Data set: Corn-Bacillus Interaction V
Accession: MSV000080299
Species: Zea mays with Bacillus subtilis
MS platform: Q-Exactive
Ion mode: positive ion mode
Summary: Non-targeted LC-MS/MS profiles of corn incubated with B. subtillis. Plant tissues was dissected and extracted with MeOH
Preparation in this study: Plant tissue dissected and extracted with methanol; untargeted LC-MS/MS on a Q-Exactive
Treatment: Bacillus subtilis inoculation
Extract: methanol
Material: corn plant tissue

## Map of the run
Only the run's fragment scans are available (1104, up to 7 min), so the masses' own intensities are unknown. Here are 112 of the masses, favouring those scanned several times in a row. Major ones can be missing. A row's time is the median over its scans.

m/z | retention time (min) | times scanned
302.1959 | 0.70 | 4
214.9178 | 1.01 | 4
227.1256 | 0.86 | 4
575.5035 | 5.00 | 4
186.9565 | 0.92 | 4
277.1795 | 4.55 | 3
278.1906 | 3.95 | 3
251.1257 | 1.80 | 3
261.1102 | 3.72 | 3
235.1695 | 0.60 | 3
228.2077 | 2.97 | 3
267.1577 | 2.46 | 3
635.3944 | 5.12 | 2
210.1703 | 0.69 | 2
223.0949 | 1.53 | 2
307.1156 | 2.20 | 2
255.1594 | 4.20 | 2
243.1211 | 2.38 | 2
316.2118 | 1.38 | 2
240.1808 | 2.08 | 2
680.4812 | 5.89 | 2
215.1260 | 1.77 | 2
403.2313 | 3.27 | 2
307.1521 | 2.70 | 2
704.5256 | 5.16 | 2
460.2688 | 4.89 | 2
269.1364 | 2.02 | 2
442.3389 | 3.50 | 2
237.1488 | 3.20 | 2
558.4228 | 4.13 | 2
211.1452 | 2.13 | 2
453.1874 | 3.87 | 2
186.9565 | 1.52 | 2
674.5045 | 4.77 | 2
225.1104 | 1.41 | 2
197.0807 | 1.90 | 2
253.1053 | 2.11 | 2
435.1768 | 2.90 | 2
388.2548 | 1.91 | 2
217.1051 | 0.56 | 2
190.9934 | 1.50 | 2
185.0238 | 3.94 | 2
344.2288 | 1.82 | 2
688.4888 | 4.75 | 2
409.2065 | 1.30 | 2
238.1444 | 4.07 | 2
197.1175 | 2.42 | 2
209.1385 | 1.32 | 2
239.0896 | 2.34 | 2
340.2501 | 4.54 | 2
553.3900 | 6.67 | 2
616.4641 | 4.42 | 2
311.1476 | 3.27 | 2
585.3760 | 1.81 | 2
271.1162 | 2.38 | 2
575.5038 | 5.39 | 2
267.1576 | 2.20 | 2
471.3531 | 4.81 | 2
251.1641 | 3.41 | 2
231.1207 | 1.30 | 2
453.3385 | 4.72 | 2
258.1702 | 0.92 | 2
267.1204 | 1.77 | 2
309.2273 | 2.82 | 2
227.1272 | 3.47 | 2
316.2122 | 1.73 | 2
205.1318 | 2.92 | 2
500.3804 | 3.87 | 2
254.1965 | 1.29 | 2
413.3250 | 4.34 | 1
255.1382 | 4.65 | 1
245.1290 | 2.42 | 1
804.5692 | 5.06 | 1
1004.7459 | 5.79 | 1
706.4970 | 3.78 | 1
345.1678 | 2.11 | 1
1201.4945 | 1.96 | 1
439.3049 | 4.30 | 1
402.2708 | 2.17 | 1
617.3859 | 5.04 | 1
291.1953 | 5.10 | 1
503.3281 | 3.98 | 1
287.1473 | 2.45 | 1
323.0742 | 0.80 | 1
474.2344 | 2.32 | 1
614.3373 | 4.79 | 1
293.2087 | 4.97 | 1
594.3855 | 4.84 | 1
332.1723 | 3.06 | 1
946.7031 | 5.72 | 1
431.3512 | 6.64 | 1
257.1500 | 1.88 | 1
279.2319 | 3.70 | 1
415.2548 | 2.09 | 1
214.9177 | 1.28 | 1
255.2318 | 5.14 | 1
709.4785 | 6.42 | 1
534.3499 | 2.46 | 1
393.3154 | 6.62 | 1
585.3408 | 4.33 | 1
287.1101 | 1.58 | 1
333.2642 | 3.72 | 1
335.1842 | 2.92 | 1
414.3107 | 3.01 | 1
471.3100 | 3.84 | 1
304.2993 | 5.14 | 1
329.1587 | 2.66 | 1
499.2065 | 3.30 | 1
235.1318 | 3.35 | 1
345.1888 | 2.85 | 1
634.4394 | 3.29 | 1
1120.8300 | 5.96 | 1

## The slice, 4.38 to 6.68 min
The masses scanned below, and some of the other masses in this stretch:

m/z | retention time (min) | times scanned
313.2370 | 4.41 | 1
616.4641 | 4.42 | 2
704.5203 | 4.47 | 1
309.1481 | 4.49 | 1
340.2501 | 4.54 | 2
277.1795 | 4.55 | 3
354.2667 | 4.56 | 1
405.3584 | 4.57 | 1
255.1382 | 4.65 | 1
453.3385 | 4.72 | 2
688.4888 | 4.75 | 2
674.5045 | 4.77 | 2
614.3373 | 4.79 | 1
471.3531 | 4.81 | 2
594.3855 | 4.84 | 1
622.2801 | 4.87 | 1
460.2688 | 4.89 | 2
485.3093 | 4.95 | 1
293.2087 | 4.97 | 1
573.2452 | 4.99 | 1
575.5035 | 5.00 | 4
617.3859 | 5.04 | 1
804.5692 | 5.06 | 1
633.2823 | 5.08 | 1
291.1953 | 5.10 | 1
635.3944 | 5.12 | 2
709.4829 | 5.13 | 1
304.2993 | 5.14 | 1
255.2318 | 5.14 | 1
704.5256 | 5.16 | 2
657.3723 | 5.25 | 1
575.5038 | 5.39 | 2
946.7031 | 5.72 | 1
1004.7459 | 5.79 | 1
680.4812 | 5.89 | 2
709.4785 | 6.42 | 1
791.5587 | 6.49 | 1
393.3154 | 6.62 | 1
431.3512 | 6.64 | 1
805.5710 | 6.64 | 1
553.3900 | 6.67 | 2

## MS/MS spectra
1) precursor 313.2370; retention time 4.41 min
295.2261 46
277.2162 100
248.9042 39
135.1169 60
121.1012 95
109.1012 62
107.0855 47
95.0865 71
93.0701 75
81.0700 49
Composition C18H33O4+; not identified further.
Assigned peaks:
  295.2261: C18H31O3+ (loss of H2O)
  277.2162: C18H29O2+ (loss of 2 H2O)
  135.1169: C10H15+
  121.1012: C9H13+
  109.1012: C8H13+
  107.0855: C8H11+
  95.0865: C7H11+
  93.0701: C7H9+
  81.0700: C6H9+

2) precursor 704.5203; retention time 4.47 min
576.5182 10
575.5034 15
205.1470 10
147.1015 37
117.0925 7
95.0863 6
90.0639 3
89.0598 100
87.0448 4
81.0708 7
Likely formula C34H70O13 ([M+NH4]+, ion C34H74NO13+). Likely class: Organooxygen compounds.
Assigned peaks:
  205.1470: C13H19NO+•
  147.1015: C7H15O3+
  95.0863: C7H11+
  89.0598: C4H9O2+
  87.0448: C4H7O2+
  81.0708: C6H9+

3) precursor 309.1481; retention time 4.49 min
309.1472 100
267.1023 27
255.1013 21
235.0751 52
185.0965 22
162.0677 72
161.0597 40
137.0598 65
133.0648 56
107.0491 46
Composition C20H21O3+; not identified further.
Assigned peaks:
  309.1472: precursor
  267.1023: C17H15O3+ (loss of C3H6)
  255.1013: C16H15O3+ (loss of C4H6)
  235.0751: C16H11O2+ (loss of C4H10O)
  185.0965: C13H13O+
  162.0677: C10H10O2+•
  161.0597: C10H9O2+
  137.0598: C8H9O2+
  133.0648: C9H9O+
  107.0491: C7H7O+

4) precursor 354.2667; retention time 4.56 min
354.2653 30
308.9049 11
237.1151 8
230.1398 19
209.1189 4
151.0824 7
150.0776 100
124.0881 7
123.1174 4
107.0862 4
Likely formula C21H32N5 ([M]+, ion C21H32N5+).
Chance of each structure for C21H32N5 [M]+:
  CC(C)=CCCC(C)=CCCC(C)=CCn1c[n+](C)c2ncnc(N)c21 (0.43)
  other (0.57)
Assigned peaks:
  354.2653: precursor
  230.1398: C12H16N5+
  150.0776: C6H8N5+
  124.0881: C6H10N3+

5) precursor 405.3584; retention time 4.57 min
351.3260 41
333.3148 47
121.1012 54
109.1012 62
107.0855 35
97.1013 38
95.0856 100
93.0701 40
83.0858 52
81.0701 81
Neutral losses: 3 H2O to 351.3260. Low-mass fragments fit 121.1012 C9H13+, 109.1012 C8H13+, 107.0855 C8H11+, 97.1013 C7H13+, 95.0856 C7H11+, 93.0701 C7H9+, 83.0858 C6H11+, 81.0701 C6H9+. Tentative formulas, best first: C23H49O5+ 0.26.

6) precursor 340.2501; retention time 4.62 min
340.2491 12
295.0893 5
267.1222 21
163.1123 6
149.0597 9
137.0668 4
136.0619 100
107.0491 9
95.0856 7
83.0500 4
Low-mass fragments fit 163.1123 C11H15O+, 95.0856 C7H11+.

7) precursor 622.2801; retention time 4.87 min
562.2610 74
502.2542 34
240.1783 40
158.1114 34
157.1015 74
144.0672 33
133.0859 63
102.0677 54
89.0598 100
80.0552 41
Neutral losses: C2H4O2 to 562.2610. Low-mass fragments fit 157.1015 C12H13+, 89.0598 C4H9O2+. Possible markers: 89.0598 (polyethylene glycol unit).

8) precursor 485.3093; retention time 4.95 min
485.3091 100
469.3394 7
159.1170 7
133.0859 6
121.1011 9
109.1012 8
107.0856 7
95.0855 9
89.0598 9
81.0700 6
Low-mass fragments fit 159.1170 C12H15+, 121.1011 C9H13+, 109.1012 C8H13+, 107.0856 C8H11+, 95.0855 C7H11+, 89.0598 C4H9O2+, 81.0700 C6H9+. Possible markers: 89.0598 (polyethylene glycol unit).

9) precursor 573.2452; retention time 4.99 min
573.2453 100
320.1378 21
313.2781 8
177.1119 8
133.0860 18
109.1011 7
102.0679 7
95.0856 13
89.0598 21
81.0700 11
Low-mass fragments fit 109.1011 C8H13+, 95.0856 C7H11+, 89.0598 C4H9O2+, 81.0700 C6H9+. Possible markers: 89.0598 (polyethylene glycol unit).

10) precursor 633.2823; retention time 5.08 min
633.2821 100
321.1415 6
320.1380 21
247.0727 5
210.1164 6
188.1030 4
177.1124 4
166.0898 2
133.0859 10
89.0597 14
Likely formula C38H42O7 ([M+Na]+, ion C38H42NaO7+). This ion alone may not settle the call.
Assigned peaks:
  633.2821: precursor
  320.1380: C19H21NaO3+•
  247.0727: C15H12NaO2+

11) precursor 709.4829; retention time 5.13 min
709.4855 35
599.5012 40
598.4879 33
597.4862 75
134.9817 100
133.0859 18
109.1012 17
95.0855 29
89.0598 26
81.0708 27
Likely formula C38H71O8P ([M+Na]+, ion C38H71NaO8P+). Likely class: Glycerophospholipids.
Chance of each structure for C38H71O8P [M+Na]+:
  CCCCCC=CCC=CCCCCCCCC(=O)OC(COC(=O)CCCCCCCCCCCCCCC)COP(=O)(O)OC (0.21)
  CCCC=CCC=CCCCCCCCC(=O)OC(COC(=O)CCCCCCCCCCCCCCCCC)COP(=O)(O)OC (0.04)
  CCCCCC=CCC=CCCCCCCCCCC(=O)OC(COC(=O)CCCCCCCCCCCCC)COP(=O)(O)OC (0.03)
  CCCCCCC=CCC=CCCCCCCCC(=O)OC(COC(=O)CCCCCCCCCCCCCC)COP(=O)(O)OC (0.03)
  other (0.69)
Assigned peaks:
  709.4855: precursor
  599.5012: C37H68NaO4+
  134.9817: CH5NaO4P+
  109.1012: C8H13+
  95.0855: C7H11+
  81.0708: C6H9+

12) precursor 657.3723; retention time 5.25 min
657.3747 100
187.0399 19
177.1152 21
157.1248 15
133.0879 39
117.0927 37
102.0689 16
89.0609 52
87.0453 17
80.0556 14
Tentative composition C39H54NaO7+. This ion alone may not settle the call.

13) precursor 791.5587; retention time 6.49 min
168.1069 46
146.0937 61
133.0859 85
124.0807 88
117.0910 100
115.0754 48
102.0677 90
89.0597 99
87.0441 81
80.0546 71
Low-mass fragments fit 89.0597 C4H9O2+, 87.0441 C4H7O2+. Possible markers: 89.0597 (polyethylene glycol unit).

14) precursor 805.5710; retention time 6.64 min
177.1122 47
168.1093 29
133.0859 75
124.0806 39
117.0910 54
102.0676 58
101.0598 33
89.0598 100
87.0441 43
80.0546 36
Low-mass fragments fit 89.0598 C4H9O2+, 87.0441 C4H7O2+. Possible markers: 89.0598 (polyethylene glycol unit).

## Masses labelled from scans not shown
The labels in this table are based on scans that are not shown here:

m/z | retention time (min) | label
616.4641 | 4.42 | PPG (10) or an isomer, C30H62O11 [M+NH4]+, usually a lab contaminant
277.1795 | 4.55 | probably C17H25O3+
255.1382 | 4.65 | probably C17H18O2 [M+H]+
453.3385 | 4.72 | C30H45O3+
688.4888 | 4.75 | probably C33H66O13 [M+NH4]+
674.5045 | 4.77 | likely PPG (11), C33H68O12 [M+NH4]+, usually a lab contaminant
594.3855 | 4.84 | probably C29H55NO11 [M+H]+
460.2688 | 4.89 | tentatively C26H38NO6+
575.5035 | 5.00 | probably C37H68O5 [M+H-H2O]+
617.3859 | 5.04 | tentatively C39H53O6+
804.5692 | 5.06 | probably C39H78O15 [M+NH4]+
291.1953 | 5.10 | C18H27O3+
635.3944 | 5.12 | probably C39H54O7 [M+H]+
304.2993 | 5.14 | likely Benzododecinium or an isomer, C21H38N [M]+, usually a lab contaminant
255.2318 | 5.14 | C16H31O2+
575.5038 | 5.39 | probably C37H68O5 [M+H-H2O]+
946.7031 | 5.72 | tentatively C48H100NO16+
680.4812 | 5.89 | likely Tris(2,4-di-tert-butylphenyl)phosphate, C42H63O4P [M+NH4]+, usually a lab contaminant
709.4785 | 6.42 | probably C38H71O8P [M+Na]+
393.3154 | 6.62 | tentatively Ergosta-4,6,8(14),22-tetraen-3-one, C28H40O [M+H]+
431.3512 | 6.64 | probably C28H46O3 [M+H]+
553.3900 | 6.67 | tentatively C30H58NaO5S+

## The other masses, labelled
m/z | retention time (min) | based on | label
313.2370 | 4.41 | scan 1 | C18H33O4+
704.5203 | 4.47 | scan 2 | probably C34H70O13 [M+NH4]+
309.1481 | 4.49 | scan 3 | C20H21O3+
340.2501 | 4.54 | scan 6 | unknown
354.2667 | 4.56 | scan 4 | probably C21H32N5 [M]+
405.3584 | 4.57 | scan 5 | unknown
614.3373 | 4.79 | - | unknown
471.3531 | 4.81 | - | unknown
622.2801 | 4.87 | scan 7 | unknown
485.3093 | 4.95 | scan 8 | unknown
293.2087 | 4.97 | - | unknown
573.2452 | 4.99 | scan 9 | unknown
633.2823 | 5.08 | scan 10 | probably C38H42O7 [M+Na]+
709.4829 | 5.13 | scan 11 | probably C38H71O8P [M+Na]+
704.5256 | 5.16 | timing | probably [M+NH4]+ of the molecule that gives 709.4829 (C38H71O8P)
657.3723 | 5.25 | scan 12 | tentatively C39H54NaO7+
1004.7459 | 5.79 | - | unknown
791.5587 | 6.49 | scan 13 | unknown
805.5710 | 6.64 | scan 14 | unknown

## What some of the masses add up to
- At 5.13 min, 2 masses probably come from one molecule, C38H71O8P: 709.4829 [M+Na]+ and 704.5256 [M+NH4]+.